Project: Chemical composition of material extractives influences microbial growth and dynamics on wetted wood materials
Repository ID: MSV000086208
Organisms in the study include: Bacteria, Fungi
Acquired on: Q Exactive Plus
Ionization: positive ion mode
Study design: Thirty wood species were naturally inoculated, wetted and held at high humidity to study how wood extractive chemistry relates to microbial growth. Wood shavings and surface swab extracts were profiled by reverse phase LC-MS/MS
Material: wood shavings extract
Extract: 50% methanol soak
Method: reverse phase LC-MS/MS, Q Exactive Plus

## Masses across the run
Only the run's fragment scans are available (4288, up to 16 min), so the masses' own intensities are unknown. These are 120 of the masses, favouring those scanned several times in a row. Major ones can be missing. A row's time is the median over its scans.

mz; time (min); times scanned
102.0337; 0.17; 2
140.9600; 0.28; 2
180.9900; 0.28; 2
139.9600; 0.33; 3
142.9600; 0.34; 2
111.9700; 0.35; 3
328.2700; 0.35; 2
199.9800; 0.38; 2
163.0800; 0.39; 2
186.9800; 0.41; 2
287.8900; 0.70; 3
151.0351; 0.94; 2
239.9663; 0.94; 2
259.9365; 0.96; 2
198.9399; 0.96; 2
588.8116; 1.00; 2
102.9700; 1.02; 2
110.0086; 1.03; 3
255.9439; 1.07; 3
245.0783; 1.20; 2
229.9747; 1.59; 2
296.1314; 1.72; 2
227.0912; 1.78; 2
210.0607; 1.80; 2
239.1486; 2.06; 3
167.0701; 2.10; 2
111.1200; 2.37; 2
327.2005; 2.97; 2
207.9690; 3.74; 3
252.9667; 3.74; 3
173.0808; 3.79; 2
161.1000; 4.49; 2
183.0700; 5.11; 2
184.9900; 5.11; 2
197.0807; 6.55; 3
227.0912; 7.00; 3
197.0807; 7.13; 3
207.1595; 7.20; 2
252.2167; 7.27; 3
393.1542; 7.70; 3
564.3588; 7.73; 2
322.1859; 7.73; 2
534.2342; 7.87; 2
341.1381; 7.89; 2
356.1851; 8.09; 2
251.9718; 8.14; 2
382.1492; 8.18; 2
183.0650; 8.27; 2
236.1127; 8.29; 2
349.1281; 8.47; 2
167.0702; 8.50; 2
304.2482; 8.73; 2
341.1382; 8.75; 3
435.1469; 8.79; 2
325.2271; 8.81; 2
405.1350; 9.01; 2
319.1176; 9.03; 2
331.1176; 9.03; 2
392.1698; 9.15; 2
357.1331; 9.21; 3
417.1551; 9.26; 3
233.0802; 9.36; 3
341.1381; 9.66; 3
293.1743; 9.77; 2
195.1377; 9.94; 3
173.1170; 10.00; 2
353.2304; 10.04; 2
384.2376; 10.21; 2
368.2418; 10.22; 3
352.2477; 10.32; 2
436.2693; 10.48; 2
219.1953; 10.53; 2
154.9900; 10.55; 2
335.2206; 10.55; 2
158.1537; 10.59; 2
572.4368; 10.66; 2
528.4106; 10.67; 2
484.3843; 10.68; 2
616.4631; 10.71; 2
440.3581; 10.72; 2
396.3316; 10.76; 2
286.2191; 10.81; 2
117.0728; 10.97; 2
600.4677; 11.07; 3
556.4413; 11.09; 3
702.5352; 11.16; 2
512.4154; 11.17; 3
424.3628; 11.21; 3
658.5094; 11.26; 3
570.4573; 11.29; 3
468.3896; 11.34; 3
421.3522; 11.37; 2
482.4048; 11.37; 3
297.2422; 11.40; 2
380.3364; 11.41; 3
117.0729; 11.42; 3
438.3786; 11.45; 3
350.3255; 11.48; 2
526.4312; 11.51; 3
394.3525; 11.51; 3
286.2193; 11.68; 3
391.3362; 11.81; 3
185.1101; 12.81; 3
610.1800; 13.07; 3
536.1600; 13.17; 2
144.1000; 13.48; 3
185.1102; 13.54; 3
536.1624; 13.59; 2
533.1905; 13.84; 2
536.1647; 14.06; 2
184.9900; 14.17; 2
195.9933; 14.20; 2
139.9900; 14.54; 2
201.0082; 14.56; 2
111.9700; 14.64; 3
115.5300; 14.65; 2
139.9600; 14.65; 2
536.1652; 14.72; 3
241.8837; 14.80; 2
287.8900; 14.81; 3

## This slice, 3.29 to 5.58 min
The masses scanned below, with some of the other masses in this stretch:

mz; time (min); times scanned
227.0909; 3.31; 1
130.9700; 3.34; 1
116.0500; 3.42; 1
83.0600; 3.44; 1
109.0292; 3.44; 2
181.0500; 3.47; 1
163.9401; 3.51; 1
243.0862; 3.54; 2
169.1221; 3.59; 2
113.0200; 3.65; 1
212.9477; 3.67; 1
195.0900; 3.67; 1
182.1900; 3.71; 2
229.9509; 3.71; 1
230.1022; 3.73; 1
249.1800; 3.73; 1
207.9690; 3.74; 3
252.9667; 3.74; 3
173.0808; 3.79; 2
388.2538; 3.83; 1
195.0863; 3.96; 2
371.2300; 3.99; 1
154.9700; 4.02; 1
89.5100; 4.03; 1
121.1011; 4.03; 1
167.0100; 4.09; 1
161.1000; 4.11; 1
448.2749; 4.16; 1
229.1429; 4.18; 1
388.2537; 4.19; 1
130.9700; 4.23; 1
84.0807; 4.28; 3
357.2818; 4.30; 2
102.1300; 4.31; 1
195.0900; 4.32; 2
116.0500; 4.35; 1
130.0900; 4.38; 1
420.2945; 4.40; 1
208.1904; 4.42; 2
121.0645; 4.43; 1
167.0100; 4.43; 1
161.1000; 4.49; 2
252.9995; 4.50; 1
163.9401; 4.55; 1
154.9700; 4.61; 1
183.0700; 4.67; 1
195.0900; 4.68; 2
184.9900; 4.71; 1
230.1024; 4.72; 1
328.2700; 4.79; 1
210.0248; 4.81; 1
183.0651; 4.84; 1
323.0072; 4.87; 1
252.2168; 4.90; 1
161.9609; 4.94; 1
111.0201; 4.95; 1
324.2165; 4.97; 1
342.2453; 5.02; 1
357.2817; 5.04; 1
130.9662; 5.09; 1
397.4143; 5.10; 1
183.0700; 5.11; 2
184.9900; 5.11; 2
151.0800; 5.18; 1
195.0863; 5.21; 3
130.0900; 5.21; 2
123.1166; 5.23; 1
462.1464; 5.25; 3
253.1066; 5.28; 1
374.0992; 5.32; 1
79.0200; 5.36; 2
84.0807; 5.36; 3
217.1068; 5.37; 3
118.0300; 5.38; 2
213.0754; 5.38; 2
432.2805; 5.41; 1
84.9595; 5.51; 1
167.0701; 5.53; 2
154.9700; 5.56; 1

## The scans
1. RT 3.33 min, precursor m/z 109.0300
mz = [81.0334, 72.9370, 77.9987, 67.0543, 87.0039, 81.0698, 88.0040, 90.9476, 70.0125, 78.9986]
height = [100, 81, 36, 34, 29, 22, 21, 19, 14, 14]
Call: Tentative composition C6H5O2+. Some main peaks are unassigned, so the spectrum may be mixed.

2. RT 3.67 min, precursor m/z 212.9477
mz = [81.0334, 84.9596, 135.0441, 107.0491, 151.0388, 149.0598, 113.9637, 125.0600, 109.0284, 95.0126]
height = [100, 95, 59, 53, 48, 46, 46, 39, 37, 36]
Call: Not annotated.

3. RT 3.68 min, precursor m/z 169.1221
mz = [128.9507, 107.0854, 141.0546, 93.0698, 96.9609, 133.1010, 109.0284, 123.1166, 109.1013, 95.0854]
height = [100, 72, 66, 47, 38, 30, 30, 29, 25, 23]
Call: Likely formula C10H16O2 ([M+H]+, ion C10H17O2+).
Assigned peaks: m/z 93.0698 C7H9+ loss of C3H8O2 | m/z 95.0854 C7H11+ loss of C3H6O2 | m/z 107.0854 C8H11+ loss of C2H6O2 | m/z 109.1013 C8H13+ loss of C2H4O2 | m/z 123.1166 C9H15+ loss of CH2O2 | m/z 133.1010 C10H13+ loss of 2 H2O

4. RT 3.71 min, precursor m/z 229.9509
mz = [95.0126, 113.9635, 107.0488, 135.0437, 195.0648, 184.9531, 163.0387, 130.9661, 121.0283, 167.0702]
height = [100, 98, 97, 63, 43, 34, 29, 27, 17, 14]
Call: Reads as iron adduct ion (FeC6H6O6+).

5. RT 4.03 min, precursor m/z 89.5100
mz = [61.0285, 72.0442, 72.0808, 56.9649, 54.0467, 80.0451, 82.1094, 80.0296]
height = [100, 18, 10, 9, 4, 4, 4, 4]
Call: Not annotated.

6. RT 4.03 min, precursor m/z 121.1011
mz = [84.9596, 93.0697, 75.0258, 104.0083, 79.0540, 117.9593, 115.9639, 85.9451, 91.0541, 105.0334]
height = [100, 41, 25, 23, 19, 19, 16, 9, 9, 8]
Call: Tentative composition C9H13+. Some main peaks are unassigned, so the spectrum may be mixed.

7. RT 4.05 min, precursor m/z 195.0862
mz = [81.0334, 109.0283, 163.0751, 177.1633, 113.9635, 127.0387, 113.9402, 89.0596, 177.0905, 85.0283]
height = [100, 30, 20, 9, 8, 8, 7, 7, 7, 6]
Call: Tentatively Quebrachitol, COC1C(O)C(O)C(O)C(O)C1O or a related isomer (C7H14O6, [M+H]+). Likely class: Organooxygen compounds.
Assigned peaks: m/z 81.0334 C5H5O+ | m/z 85.0283 C4H5O2+ | m/z 89.0596 C4H9O2+ loss of C3H6O4 | m/z 109.0283 C6H5O2+ | m/z 127.0387 C6H7O3+
Candidates for C7H14O6 [M+H]+, with the chance of each: Quebrachitol, COC1C(O)C(O)C(O)C(O)C1O (0.30) | none of these (0.70)

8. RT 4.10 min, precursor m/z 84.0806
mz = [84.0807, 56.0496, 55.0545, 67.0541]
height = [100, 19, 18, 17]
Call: Likely formula C5H9N ([M+H]+, ion C5H10N+).
Assigned peaks: m/z 55.0545 C4H7+ loss of CH3N | m/z 56.0496 C3H6N+ loss of C2H4 | m/z 67.0541 C5H7+ loss of NH3 | m/z 84.0807 precursor
Candidates for C5H9N [M+H]+, with the chance of each: 1,2,3,6-Tetrahydropyridine, C1=CCNCC1 (0.13) | 2-methyl-1-pyrroline, CC1=NCCC1 (0.03) | none of these (0.84)

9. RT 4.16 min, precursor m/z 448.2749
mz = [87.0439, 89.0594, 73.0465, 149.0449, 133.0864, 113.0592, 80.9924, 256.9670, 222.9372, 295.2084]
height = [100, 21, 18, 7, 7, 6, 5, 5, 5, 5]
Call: By mass alone: 133.0864 C6H13O3+, 89.0594 C4H9O2+, 87.0439 C4H7O2+. Possible markers: 89.0594 (polyethylene glycol unit).

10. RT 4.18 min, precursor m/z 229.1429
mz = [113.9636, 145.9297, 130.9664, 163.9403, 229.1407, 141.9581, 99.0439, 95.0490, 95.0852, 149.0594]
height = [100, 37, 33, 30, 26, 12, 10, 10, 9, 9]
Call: Tentative composition C12H21O4+. This ion alone may not settle the call. Some main peaks are unassigned, so the spectrum may be mixed.

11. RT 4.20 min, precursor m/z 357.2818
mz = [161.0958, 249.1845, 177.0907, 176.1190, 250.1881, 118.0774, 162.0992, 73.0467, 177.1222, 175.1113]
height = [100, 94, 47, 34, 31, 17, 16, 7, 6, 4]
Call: Tentative composition C20H38NO4+. What was isolated is the M+1 isotope of that ion.

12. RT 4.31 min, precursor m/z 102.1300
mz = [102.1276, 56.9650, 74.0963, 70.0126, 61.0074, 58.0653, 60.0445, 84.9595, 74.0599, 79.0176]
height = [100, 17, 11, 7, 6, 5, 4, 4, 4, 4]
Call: Likely formula C6H15N ([M+H]+, ion C6H16N+).

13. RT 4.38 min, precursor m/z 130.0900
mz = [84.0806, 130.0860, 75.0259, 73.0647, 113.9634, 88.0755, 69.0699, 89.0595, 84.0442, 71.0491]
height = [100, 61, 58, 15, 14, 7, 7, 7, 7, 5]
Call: Not annotated.

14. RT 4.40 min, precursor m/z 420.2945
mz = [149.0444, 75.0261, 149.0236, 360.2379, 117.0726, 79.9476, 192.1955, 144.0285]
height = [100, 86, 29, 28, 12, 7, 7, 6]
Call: Tentative formulas, best first: C22H46NO2S2+ 0.26.

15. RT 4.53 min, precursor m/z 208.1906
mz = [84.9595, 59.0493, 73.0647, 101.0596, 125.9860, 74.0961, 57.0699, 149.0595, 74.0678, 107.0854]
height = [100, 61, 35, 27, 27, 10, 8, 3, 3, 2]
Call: Tentative composition C10H26NO3+. This ion alone may not settle the call.
Assigned peaks: m/z 57.0699 C4H9+ | m/z 59.0493 C3H7O+ | m/z 73.0647 C4H9O+ | m/z 101.0596 C5H9O2+

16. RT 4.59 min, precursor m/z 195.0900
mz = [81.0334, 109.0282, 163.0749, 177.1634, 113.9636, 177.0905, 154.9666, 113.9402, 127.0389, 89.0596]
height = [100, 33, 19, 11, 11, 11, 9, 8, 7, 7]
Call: By mass alone: 89.0596 C4H9O2+.

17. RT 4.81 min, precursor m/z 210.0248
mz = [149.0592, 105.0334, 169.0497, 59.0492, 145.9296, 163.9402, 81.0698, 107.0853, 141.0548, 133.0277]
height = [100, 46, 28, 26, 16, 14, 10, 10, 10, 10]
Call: No confident match or formula.

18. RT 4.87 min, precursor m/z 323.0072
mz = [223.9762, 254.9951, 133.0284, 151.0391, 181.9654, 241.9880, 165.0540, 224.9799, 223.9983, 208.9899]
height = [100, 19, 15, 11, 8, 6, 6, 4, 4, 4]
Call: Tentative formulas, best first: C7H13N2NaO7PS+ 0.09.

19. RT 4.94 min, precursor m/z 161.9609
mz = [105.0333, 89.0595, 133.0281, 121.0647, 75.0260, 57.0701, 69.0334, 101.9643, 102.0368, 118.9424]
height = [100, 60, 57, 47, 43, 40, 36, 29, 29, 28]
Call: No annotation.

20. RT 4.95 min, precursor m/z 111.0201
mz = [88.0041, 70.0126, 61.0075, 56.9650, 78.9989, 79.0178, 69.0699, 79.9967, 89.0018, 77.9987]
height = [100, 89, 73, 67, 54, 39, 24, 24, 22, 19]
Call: Unassigned.

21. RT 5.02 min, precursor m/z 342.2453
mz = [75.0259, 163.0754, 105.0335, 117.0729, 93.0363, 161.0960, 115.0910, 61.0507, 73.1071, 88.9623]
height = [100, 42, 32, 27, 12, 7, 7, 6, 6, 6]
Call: Tentative formulas, best first: C19H36NO2S+ 0.32.

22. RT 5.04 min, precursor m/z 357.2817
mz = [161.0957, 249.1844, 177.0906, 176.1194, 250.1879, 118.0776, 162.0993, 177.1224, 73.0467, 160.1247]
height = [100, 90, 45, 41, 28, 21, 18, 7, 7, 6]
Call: Tentative composition C20H38NO4+. What was isolated is the M+1 isotope of that ion.

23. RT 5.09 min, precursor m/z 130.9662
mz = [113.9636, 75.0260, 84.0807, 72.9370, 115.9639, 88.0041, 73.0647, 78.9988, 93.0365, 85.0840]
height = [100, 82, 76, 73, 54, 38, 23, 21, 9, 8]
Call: Reads as iron adduct ion (FeC2H5NO2+).

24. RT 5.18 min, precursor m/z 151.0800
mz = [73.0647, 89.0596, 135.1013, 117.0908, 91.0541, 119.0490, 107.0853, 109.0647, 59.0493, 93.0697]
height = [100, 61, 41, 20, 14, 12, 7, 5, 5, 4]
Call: By mass alone: 89.0596 C4H9O2+. Possible markers: 89.0596 (polyethylene glycol unit).

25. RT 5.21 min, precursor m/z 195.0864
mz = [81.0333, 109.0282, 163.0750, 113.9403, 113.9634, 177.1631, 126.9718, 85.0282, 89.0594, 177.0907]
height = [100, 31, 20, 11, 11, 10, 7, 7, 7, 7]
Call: Tentatively Quebrachitol, COC1C(O)C(O)C(O)C(O)C1O or a related isomer (C7H14O6, [M+H]+). Likely class: Organooxygen compounds.
Assigned peaks: m/z 81.0333 C5H5O+ | m/z 85.0282 C4H5O2+ | m/z 89.0594 C4H9O2+ loss of C3H6O4 | m/z 109.0282 C6H5O2+
Candidates for C7H14O6 [M+H]+, with the chance of each: Quebrachitol, COC1C(O)C(O)C(O)C(O)C1O (0.21) | none of these (0.79)

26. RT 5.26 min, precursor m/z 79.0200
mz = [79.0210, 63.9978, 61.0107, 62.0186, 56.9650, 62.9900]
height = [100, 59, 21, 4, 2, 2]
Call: Ion formula C2H7OS+; adduct and structure open.
Assigned peaks: m/z 61.0107 C2H5S+ loss of H2O | m/z 79.0210 precursor
Candidates for C2H6OS [M+H]+, with the chance of each: Dimethyl sulfoxide, C[S+](C)[O-] (0.15) | 2-Mercaptoethanol, OCCS (0.07) | methylsulfanyloxymethane, COSC (0.04) | C=S(C)O (0.04) | 1-sulfanylethanol, CC(O)S (0.04) | none of these (0.66)

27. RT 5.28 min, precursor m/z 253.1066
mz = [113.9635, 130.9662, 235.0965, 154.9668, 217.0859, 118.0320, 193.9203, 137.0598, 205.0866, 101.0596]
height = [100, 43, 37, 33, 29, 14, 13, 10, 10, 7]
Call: Precursor loses H2O to 235.0965, 2 H2O to 217.0859.

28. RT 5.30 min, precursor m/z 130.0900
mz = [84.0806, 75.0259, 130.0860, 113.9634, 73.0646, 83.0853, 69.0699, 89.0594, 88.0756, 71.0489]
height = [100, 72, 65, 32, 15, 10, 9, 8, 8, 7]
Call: No confident match or formula.

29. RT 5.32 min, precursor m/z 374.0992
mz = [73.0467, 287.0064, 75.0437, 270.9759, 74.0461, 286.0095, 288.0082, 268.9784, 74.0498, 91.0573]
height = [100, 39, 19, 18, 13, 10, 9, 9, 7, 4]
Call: Reads as metal adduct ion.

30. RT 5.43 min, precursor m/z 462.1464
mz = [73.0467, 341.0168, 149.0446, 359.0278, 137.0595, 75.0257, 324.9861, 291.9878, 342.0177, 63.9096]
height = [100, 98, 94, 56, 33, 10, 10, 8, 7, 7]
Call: Reads as siloxane background ion.

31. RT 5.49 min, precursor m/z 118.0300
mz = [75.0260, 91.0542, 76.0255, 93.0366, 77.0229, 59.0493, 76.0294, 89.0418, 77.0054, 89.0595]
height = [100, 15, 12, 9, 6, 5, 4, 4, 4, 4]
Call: Tentative composition C4H8NOS+.
Assigned peaks: m/z 59.0493 C3H7O+ loss of CHNS | m/z 75.0260 C3H7S+ loss of HNCO

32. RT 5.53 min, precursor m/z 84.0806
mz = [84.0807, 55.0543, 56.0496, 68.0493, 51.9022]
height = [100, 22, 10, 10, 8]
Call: Likely formula C5H9N ([M+H]+, ion C5H10N+).
Assigned peaks: m/z 55.0543 C4H7+ loss of CH3N | m/z 56.0496 C3H6N+ loss of C2H4 | m/z 68.0493 C4H6N+ loss of CH4 | m/z 84.0807 precursor

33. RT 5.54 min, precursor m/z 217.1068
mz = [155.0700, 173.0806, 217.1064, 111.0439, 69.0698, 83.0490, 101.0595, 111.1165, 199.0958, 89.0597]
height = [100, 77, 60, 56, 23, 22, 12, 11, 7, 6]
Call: Tentatively Lactone G (AA-DEG), O=C1CCCCC(=O)OCCOCCO1 (C10H16O5, [M+H]+).
Assigned peaks: m/z 69.0698 C5H9+ loss of C5H8O5 | m/z 83.0490 C5H7O+ loss of C5H10O4 | m/z 89.0597 C4H9O2+ loss of C6H8O3 | m/z 101.0595 C5H9O2+ loss of C5H8O3 | m/z 111.0439 C6H7O2+ loss of C4H10O3 | m/z 111.1165 C8H15+ loss of C2H2O5 | m/z 155.0700 C8H11O3+ loss of C2H6O2 | m/z 173.0806 C8H13O4+ loss of C2H4O | m/z 199.0958 C10H15O4+ loss of H2O | m/z 217.1064 precursor
Candidates for C10H16O5 [M+H]+, with the chance of each: Lactone G (AA-DEG), O=C1CCCCC(=O)OCCOCCO1 (0.61) | none of these (0.39)

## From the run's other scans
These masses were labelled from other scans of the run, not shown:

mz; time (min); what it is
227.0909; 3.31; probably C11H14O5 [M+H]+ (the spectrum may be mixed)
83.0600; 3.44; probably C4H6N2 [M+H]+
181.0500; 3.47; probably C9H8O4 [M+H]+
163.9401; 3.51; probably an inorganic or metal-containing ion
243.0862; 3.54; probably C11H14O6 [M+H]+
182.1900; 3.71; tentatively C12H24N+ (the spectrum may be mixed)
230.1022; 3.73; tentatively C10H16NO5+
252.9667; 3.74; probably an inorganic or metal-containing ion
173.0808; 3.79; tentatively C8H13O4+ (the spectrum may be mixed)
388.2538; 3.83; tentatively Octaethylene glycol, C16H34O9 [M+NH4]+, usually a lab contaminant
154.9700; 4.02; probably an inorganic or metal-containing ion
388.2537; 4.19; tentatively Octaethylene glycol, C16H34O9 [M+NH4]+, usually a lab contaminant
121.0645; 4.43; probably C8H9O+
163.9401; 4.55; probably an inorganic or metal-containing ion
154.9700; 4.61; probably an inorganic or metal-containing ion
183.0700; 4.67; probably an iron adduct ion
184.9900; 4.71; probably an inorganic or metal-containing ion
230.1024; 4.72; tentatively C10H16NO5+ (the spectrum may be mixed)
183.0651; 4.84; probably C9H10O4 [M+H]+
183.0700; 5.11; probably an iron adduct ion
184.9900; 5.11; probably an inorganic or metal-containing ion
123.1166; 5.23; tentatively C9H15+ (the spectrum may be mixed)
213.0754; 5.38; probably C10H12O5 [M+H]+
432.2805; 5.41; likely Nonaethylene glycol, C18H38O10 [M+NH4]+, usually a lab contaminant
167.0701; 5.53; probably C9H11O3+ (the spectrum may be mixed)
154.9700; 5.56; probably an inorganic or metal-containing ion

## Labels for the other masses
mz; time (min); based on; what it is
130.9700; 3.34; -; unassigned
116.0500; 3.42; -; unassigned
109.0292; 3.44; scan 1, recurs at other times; tentatively C6H5O2+ (the spectrum may be mixed) (perhaps background, or a peak's tail)
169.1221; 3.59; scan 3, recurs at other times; probably C10H16O2 [M+H]+ (perhaps background, or a peak's tail)
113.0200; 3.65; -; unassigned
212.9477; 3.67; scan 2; unassigned
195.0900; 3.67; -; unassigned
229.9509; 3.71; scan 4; probably an iron adduct ion
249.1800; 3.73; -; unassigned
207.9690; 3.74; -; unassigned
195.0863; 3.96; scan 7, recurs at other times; tentatively Quebrachitol or an isomer, C7H14O6 [M+H]+ (perhaps background, or a peak's tail)
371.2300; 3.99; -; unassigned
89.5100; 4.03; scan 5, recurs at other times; unassigned (perhaps background, or a peak's tail)
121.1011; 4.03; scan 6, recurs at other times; tentatively C9H13+ (the spectrum may be mixed) (perhaps background, or a peak's tail)
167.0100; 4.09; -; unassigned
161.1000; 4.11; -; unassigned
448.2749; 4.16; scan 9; unassigned
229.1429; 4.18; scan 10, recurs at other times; tentatively C12H21O4+ (the spectrum may be mixed) (perhaps background, or a peak's tail)
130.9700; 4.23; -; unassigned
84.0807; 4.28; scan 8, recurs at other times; probably C5H9N [M+H]+ (perhaps background, or a peak's tail)
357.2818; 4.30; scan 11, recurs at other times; perhaps an isotope peak of C20H38NO4+ (perhaps background, or a peak's tail)
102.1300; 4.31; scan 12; probably C6H15N [M+H]+
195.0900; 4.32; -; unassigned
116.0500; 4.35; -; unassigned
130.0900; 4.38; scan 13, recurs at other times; unassigned (perhaps background, or a peak's tail)
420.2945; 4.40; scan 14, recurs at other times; unassigned (perhaps background, or a peak's tail)
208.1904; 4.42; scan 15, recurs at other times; tentatively C10H26NO3+ (perhaps background, or a peak's tail)
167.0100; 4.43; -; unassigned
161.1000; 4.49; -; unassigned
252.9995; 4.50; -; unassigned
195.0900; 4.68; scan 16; unassigned
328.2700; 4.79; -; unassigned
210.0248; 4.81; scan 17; unassigned
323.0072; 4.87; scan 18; unassigned
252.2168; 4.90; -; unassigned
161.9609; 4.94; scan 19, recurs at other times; unassigned (perhaps background, or a peak's tail)
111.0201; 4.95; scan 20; unassigned
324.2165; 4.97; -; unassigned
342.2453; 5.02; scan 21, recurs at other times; unassigned (perhaps background, or a peak's tail)
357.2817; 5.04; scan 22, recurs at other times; perhaps an isotope peak of C20H38NO4+ (perhaps background, or a peak's tail)
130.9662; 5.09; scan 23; probably an iron adduct ion
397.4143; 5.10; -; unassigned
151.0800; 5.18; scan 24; unassigned
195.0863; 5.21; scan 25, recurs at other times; tentatively Quebrachitol or an isomer, C7H14O6 [M+H]+ (perhaps background, or a peak's tail)
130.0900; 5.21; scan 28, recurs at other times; unassigned (perhaps background, or a peak's tail)
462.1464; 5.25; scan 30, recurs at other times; probably a siloxane background ion (perhaps background, or a peak's tail)
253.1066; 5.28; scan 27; unassigned
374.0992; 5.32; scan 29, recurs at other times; probably a metal adduct ion (perhaps background, or a peak's tail)
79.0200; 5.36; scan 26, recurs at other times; C2H7OS+ (perhaps background, or a peak's tail)
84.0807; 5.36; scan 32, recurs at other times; probably C5H9N [M+H]+ (perhaps background, or a peak's tail)
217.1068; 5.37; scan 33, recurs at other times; tentatively Lactone G (AA-DEG), C10H16O5 [M+H]+, usually a lab contaminant (perhaps background, or a peak's tail)
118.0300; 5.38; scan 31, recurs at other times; tentatively C4H8NOS+ (perhaps background, or a peak's tail)
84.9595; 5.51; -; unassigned